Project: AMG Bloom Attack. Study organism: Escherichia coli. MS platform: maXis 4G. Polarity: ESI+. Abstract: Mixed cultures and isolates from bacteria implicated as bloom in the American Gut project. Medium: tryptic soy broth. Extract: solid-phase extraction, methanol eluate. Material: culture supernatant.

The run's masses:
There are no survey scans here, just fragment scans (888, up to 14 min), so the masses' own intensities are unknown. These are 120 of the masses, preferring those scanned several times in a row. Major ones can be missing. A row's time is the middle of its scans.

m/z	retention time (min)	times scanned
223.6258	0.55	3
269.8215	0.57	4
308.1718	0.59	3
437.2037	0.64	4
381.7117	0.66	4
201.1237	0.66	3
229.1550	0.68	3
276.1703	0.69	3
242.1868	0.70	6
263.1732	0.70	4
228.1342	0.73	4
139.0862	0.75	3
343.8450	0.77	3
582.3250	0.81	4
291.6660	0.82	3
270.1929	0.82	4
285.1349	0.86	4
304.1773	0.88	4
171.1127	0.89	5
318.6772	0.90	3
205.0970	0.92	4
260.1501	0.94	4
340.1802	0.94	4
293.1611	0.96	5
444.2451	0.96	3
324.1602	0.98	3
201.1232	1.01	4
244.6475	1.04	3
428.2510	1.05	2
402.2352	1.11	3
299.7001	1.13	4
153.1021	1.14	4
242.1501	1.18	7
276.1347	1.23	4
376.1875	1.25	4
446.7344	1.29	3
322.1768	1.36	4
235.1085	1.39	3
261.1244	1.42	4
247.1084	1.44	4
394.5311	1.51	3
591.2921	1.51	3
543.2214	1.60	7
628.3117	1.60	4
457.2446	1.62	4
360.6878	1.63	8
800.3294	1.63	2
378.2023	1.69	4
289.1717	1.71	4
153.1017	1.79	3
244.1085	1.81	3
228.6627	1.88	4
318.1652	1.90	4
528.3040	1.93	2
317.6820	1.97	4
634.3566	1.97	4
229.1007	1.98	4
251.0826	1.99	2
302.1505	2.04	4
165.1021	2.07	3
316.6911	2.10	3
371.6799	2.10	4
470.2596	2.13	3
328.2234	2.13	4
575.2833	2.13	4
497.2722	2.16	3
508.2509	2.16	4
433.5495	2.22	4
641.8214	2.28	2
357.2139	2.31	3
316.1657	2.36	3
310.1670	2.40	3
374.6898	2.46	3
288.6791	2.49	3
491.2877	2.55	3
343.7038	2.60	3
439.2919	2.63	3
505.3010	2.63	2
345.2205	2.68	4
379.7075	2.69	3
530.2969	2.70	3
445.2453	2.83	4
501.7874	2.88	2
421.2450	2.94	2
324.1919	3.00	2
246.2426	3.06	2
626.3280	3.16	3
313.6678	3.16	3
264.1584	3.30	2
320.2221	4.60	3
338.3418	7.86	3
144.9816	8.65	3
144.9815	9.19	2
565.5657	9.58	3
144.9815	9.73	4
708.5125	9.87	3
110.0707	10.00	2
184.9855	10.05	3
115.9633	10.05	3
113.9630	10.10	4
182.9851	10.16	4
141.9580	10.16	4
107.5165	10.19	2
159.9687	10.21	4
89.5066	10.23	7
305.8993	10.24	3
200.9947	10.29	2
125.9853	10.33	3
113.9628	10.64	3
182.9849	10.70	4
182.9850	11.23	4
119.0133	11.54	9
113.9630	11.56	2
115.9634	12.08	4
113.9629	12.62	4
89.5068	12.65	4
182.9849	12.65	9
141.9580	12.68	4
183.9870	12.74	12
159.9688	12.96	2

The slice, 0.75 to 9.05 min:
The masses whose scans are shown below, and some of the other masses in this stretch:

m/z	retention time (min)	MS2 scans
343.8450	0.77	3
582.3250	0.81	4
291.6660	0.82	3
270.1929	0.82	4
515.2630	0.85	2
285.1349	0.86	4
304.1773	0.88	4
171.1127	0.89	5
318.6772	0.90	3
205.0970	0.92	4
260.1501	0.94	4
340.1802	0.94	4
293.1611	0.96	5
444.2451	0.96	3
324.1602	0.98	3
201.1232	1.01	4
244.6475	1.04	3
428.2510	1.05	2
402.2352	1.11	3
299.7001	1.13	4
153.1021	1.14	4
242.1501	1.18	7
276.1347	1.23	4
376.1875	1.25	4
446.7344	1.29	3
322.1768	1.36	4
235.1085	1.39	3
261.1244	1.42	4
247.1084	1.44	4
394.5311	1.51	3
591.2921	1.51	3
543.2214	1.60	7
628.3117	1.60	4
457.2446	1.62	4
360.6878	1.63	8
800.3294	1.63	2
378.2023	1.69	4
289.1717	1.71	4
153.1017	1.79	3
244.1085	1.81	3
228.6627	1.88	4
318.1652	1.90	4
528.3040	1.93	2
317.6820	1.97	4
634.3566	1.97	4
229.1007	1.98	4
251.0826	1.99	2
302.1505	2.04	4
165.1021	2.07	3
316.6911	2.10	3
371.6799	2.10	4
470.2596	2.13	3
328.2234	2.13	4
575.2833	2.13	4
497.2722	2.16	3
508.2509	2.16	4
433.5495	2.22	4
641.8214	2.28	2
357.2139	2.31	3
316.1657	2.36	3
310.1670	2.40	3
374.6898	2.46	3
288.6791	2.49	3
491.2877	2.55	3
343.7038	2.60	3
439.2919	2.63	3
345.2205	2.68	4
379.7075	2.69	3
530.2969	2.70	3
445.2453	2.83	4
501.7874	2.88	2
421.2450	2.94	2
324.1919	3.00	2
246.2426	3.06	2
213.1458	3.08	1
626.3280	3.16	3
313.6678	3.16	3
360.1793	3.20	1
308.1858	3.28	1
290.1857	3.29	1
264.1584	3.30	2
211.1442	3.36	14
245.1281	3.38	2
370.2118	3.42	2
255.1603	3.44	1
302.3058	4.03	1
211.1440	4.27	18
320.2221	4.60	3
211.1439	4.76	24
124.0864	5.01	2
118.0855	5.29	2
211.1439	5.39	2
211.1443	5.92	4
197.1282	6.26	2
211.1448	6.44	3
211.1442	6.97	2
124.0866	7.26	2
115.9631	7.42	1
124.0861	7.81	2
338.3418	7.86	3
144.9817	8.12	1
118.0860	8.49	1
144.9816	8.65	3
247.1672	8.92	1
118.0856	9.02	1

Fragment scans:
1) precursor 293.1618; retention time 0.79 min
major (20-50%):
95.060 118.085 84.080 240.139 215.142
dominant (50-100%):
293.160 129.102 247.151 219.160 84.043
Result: Ion formula probably C14H21N4O3+.
Peaks: 293.160: C14H21N4O3+ (precursor); 219.160: C12H19N4+ (loss of C2H2O3); 129.102: C6H13N2O+; 95.060: C5H7N2+; 84.080: C5H10N+; 84.043: C4H6NO+

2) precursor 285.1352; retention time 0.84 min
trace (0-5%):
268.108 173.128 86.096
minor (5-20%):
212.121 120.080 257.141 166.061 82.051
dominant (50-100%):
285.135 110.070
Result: Tentatively CYCLO(-HIS-PHE), O=C1NC(Cc2cnc[nH]2)C(=O)NC1Cc1ccccc1 or a related isomer (C15H16N4O2, [M+H]+). Class: Carboxylic acids and derivatives.
Peaks: 285.135: C15H17N4O2+ (precursor); 268.108: C15H14N3O2+ (loss of NH3); 257.141: C14H17N4O+ (loss of CO); 166.061: C7H8N3O2+; 120.080: C8H10N+; 110.070: C5H8N3+; 86.096: C5H12N+

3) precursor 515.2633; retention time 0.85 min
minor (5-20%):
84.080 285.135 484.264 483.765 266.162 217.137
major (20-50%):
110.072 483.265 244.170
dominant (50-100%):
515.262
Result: Small ions: 84.080 C5H10N+. Commonly read as 84.080 (lysine or pipecolate immonium), though other structures fit.

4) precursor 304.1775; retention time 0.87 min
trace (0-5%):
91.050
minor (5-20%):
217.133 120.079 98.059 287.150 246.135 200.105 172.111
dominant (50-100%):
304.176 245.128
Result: Likely N=C(N)NCCCC1NC(=O)C(Cc2ccccc2)NC1=O or a close isomer (C15H21N5O2, [M+H]+). Class: Carboxylic acids and derivatives.
Peaks: 304.176: C15H22N5O2+ (precursor); 287.150: C15H19N4O2+ (loss of NH3); 246.135: C12H16N5O+ (loss of C3H6O); 245.128: C14H17N2O2+ (loss of CH5N3); 217.133: C13H17N2O+ (loss of C2H5N3O); 172.111: C12H14N+; 120.079: C8H10N+; 98.059: C5H8NO+; 91.050: C2H7N2O2+

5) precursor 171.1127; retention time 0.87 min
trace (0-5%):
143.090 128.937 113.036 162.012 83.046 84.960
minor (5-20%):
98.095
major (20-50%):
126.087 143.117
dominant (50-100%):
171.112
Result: The ion is C8H15N2O2+. This scan alone may not settle the call.

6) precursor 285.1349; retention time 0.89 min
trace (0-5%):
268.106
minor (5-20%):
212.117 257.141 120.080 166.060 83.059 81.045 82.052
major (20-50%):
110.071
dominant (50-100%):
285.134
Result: Tentatively CYCLO(-HIS-PHE), O=C1NC(Cc2cnc[nH]2)C(=O)NC1Cc1ccccc1 or a related isomer (C15H16N4O2, [M+H]+). Class: Carboxylic acids and derivatives.
Peaks: 285.134: C15H17N4O2+ (precursor); 268.106: C15H14N3O2+ (loss of NH3); 257.141: C14H17N4O+ (loss of CO); 212.117: C13H14N3+ (loss of C2H3NO2); 166.060: C7H8N3O2+; 120.080: C8H10N+; 110.071: C5H8N3+; 83.059: C4H7N2+; 81.045: C4H5N2+

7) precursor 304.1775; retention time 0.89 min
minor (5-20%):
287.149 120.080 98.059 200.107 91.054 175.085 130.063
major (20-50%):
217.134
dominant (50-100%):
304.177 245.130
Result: Likely N=C(N)NCCCC1NC(=O)C(Cc2ccccc2)NC1=O or a close isomer (C15H21N5O2, [M+H]+). Class: Carboxylic acids and derivatives.
Peaks: 304.177: C15H22N5O2+ (precursor); 287.149: C15H19N4O2+ (loss of NH3); 245.130: C14H17N2O2+ (loss of CH5N3); 217.134: C13H17N2O+ (loss of C2H5N3O); 200.107: C13H14NO+; 175.085: C10H11N2O+; 130.063: C9H8N+; 120.080: C8H10N+; 98.059: C5H8NO+; 91.054: C7H7+

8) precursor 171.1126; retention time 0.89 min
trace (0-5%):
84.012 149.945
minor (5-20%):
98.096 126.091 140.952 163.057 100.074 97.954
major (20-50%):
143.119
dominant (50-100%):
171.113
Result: Ion C8H15N2O2+, likely [M+H]+ of C8H14N2O2; structure open.
Candidates for C8H14N2O2 [M+H]+, with the chance of each: 2-methyl-5-propan-2-yl-2,5-dihydropyrazine-3,6-diol, CC1N=C(O)C(C(C)C)N=C1O (0.38); CC1(C)NC2COCC2NC1=O (0.03); 3-amino-5-propan-2-ylpiperidine-2,6-dione, CC(C)C1CC(N)C(=O)NC1=O (0.03); none of these (0.56)
Peaks: 171.113: C8H15N2O2+ (precursor); 143.119: C7H15N2O+ (loss of CO); 126.091: C7H12NO+ (loss of CH3NO); 100.074: C5H10NO+ (loss of C3H5NO); 98.096: C6H12N+ (loss of C2H3NO2)

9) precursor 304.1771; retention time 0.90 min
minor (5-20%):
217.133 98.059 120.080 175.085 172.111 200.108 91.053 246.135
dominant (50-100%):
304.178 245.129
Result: Likely N=C(N)NCCCC1NC(=O)C(Cc2ccccc2)NC1=O or a close isomer (C15H21N5O2, [M+H]+). Class: Carboxylic acids and derivatives.
Peaks: 304.178: C15H22N5O2+ (precursor); 245.129: C14H17N2O2+ (loss of CH5N3); 217.133: C13H17N2O+ (loss of C2H5N3O); 200.108: C13H14NO+; 172.111: C12H14N+; 120.080: C8H10N+; 98.059: C5H8NO+; 91.053: C7H7+

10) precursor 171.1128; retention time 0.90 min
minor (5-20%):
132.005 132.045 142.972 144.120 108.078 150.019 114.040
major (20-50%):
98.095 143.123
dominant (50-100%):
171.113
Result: Ion formula probably C8H15N2O2+.

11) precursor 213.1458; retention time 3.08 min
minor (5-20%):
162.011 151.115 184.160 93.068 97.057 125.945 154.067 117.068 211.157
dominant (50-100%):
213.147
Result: The ion is C10H22NaO3+. Another ion of the same compound would help confirm this.

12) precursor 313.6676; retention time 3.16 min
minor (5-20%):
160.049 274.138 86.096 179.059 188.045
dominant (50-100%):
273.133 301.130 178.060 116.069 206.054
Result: Small ions: 86.096 C5H12N+.

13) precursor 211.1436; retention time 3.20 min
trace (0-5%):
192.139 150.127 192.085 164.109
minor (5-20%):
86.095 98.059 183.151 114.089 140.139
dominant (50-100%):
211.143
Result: Ion C11H19N2O2+, likely [M+H]+ of C11H18N2O2; structure open.

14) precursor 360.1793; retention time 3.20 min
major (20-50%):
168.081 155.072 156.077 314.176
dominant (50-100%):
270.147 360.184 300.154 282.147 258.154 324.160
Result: Ion C20H26NO5+, likely [M+H]+ of C20H25NO5; structure open.
Peaks: 324.160: C20H22NO3+ (loss of 2 H2O); 314.176: C19H24NO3+ (loss of CH2O2); 282.147: C18H20NO2+ (loss of C2H6O3); 270.147: C17H20NO2+ (loss of C3H6O3); 168.081: C12H10N+

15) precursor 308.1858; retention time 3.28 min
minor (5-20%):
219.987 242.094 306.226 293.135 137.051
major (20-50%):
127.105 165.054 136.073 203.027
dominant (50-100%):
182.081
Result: Tentatively Tyr-C8:0, CCCCCCCC(=O)NC(Cc1ccc(O)cc1)C(=O)O or a related isomer (C17H25NO4, [M+H]+).

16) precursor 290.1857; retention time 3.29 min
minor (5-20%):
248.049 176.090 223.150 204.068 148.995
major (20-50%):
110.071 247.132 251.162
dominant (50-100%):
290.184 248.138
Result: Ion formula probably C16H24N3O2+. This scan alone may not settle the call.

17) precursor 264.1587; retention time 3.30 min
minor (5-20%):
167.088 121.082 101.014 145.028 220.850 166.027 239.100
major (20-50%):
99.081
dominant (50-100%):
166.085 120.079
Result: Tentatively Phe-C6:0, CCCCCC(=O)NC(Cc1ccccc1)C(=O)O or a related isomer (C15H21NO3, [M+H]+). This scan alone may not settle the call.
Candidates for C15H21NO3 [M+H]+, with the chance of each: Phe-C6:0, CCCCCC(=O)NC(Cc1ccccc1)C(=O)O (0.30); 2-(4-methylpentanoylamino)-3-phenylpropanoic acid, CC(C)CCC(=O)NC(Cc1ccccc1)C(=O)O (0.14); none of these (0.56)
Peaks: 166.085: C9H12NO2+ (loss of C6H10O); 145.028: C9H5O2+; 120.079: C8H10N+; 99.081: C6H11O+

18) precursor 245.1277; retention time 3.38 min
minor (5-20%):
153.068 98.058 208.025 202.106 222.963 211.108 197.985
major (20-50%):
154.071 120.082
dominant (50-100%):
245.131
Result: Ion C14H17N2O2+, likely [M+H]+ of C14H16N2O2; structure open.

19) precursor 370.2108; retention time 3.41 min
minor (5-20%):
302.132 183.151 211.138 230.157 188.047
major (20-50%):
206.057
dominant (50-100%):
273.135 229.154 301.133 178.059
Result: Ion formula probably C21H28N3O3+. Another ion of the same compound would help confirm this.
Peaks: 229.154: C11H21N2O3+; 206.057: C9H8N3O3+; 183.151: C10H19N2O+; 178.059: C8H8N3O2+

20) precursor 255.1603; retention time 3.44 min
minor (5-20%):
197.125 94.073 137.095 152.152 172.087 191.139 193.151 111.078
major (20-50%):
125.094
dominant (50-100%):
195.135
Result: Ion formula probably C14H23O4+. This scan alone may not settle the call.
Peaks: 195.135: C12H19O2+ (loss of C2H4O2); 137.095: C9H13O+; 125.094: C8H13O+

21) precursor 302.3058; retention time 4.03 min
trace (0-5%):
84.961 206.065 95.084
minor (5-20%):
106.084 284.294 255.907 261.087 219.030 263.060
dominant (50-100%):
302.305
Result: Ion formula probably C18H40NO2+.

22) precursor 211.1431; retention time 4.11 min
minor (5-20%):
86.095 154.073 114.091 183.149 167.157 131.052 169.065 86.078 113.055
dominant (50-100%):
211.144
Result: The ion is C11H19N2O2+. This scan alone may not settle the call.

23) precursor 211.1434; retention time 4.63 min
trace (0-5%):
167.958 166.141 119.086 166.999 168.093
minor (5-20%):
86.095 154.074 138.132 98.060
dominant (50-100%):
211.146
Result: Ion formula probably C11H19N2O2+.

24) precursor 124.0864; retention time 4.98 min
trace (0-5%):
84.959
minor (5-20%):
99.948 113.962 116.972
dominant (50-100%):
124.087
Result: Ion formula probably C6H10N3+. This scan alone may not settle the call.

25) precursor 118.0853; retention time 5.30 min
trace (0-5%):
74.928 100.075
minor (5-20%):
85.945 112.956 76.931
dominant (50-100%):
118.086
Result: The ion is C5H12NO2+. This scan alone may not settle the call.

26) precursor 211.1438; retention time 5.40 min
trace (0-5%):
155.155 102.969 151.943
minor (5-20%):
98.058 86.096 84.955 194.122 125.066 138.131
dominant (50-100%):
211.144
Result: Ion C11H19N2O2+, likely [M+H]+ of C11H18N2O2; structure open.

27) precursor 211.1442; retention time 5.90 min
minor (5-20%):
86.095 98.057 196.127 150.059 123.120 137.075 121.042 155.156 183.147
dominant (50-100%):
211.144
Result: Tentatively Cyclo(proline-leucine), CC(C)CC1NC(=O)C2CCCN2C1=O or a related isomer (C11H18N2O2, [M+H]+).

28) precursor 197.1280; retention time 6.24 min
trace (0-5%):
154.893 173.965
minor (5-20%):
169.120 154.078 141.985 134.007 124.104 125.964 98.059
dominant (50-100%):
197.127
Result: Ion formula probably C10H17N2O2+. This scan alone may not settle the call.

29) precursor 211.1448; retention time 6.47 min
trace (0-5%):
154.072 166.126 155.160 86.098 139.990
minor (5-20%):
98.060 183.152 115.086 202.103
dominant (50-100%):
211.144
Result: Ion C11H19N2O2+, likely [M+H]+ of C11H18N2O2; structure open.

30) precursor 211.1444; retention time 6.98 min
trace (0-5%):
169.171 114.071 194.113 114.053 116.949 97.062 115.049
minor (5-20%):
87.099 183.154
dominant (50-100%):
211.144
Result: Ion formula probably C11H19N2O2+.

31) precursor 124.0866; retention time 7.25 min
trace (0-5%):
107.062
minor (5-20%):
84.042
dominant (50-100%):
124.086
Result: The ion is C6H10N3+. This scan alone may not settle the call.

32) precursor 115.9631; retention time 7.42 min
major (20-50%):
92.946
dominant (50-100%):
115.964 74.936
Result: Reads as inorganic or metal-containing ion. This scan alone may not settle the call.

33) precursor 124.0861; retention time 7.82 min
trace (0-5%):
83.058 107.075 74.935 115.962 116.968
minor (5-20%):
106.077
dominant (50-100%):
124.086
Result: The ion is C6H10N3+. This scan alone may not settle the call.

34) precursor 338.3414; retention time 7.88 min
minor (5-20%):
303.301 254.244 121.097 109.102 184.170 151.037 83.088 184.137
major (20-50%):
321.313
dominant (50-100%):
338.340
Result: Tentatively the lipid FA 22:1 amide (C22H43NO, [M+H]+).

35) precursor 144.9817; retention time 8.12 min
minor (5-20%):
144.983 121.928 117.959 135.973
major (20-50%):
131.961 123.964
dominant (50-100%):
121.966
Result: Reads as inorganic or metal-containing ion.

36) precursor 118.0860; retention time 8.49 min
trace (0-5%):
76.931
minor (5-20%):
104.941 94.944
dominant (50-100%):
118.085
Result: Ion formula probably C5H12NO2+. This scan alone may not settle the call.

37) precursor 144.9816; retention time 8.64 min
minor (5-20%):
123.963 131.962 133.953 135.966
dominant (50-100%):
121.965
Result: Reads as inorganic or metal-containing ion.

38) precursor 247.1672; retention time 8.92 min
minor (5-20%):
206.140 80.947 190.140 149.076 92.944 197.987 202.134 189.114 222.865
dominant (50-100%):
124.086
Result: The ion is C12H19N6+. This scan alone may not settle the call.
Peaks: 206.140: C10H16N5+ (loss of C2H3N); 189.114: C10H13N4+ (loss of C2H6N2); 124.086: C6H10N3+

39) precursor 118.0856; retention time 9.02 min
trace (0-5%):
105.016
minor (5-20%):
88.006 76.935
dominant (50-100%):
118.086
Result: Ion formula probably C5H12NO2+.

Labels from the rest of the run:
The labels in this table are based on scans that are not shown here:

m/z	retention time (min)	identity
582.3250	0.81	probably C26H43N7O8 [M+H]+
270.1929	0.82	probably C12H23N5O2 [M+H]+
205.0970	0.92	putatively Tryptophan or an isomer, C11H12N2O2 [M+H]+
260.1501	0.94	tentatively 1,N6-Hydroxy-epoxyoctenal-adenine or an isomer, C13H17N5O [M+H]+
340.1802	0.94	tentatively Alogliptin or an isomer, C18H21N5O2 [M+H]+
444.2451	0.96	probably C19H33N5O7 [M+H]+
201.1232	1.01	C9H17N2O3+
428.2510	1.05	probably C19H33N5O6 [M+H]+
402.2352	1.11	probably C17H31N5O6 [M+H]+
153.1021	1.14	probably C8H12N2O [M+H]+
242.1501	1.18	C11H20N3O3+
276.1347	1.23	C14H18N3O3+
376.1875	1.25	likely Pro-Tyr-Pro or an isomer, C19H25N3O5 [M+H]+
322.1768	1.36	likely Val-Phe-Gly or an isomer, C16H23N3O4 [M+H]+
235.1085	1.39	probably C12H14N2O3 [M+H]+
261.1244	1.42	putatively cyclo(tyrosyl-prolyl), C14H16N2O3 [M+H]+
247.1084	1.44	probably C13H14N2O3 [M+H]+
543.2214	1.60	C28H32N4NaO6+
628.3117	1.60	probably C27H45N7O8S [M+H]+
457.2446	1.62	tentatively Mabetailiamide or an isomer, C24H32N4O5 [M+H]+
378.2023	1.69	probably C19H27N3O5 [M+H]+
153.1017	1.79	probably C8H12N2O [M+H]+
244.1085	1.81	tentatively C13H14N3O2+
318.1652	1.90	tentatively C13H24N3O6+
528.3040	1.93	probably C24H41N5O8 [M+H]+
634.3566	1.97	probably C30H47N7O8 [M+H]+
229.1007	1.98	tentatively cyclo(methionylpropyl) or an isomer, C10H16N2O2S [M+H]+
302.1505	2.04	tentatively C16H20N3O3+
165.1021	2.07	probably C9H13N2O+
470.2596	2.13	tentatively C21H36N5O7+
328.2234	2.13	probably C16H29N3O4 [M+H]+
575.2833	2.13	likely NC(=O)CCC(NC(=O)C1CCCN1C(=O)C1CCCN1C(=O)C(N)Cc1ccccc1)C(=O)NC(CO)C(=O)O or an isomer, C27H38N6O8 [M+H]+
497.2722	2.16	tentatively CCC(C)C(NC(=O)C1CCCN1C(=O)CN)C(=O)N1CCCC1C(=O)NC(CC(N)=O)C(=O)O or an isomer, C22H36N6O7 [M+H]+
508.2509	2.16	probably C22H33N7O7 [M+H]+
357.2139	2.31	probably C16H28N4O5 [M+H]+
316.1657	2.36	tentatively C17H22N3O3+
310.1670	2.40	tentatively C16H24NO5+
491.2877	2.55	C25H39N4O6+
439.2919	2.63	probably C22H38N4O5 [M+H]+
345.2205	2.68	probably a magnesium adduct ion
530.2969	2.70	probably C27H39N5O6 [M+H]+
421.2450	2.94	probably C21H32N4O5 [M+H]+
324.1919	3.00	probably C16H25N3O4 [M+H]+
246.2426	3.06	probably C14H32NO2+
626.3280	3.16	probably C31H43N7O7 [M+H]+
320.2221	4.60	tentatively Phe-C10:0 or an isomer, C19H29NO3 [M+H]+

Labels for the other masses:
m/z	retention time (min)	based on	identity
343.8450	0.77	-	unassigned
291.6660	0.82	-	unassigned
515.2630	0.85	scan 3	unassigned
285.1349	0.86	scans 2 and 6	tentatively CYCLO(-HIS-PHE) or an isomer, C15H16N4O2 [M+H]+
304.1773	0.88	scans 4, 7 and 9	likely N=C(N)NCCCC1NC(=O)C(Cc2ccccc2)NC1=O or an isomer, C15H21N5O2 [M+H]+
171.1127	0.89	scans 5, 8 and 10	probably C8H14N2O2 [M+H]+
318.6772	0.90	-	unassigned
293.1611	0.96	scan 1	tentatively C14H21N4O3+
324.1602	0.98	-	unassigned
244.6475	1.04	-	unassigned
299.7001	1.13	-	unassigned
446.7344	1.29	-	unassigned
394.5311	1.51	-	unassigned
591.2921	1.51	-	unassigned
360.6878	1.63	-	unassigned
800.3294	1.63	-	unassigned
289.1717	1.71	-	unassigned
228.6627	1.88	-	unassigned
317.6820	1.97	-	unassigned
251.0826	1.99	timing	probably [M+Na]+ of the molecule that gives 229.1007 (tentatively cyclo(methionylpropyl) or an isomer)
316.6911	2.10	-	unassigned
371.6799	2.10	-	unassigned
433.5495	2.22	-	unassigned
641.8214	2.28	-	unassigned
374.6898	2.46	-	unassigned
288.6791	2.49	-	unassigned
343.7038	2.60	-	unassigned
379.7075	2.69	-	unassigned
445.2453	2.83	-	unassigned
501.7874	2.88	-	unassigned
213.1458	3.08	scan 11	probably C10H22NaO3+
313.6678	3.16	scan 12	unassigned
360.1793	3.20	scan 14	probably C20H25NO5 [M+H]+
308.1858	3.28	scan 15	tentatively Tyr-C8:0 or an isomer, C17H25NO4 [M+H]+
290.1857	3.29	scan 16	tentatively C16H24N3O2+
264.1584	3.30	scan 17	tentatively Phe-C6:0 or an isomer, C15H21NO3 [M+H]+
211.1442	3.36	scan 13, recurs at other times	probably C11H18N2O2 [M+H]+ (perhaps background, or a peak's tail)
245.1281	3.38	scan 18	probably C14H16N2O2 [M+H]+
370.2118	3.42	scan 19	tentatively C21H28N3O3+
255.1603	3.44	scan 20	tentatively C14H23O4+
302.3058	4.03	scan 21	tentatively C18H40NO2+
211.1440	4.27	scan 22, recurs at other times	probably C11H19N2O2+ (perhaps background, or a peak's tail)
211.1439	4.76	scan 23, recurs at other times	tentatively C11H19N2O2+ (perhaps background, or a peak's tail)
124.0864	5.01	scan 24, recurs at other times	tentatively C6H10N3+ (perhaps background, or a peak's tail)
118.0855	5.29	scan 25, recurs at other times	probably C5H12NO2+ (perhaps background, or a peak's tail)
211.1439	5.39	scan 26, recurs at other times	probably C11H18N2O2 [M+H]+ (perhaps background, or a peak's tail)
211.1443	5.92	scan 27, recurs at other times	tentatively Cyclo(proline-leucine) or an isomer, C11H18N2O2 [M+H]+ (perhaps background, or a peak's tail)
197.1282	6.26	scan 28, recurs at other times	tentatively C10H17N2O2+ (perhaps background, or a peak's tail)
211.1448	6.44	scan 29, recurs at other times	probably C11H18N2O2 [M+H]+ (perhaps background, or a peak's tail)
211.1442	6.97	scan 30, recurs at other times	tentatively C11H19N2O2+ (perhaps background, or a peak's tail)
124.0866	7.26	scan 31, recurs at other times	probably C6H10N3+ (perhaps background, or a peak's tail)
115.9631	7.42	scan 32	probably an inorganic or metal-containing ion
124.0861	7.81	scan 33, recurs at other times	probably C6H10N3+ (perhaps background, or a peak's tail)
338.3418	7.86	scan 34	tentatively FA 22:1 amide, C22H43NO [M+H]+, usually a lab contaminant
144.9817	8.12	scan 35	probably an inorganic or metal-containing ion
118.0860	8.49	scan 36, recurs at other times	tentatively C5H12NO2+ (perhaps background, or a peak's tail)
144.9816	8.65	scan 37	probably an inorganic or metal-containing ion
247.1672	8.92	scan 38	probably C12H19N6+
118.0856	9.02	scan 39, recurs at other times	tentatively C5H12NO2+ (perhaps background, or a peak's tail)

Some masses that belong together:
- At 1.98 min, 2 masses probably come from one molecule, tentatively cyclo(methionylpropyl) or an isomer (C10H16N2O2S): 229.1007 [M+H]+ and 251.0826 [M+Na]+.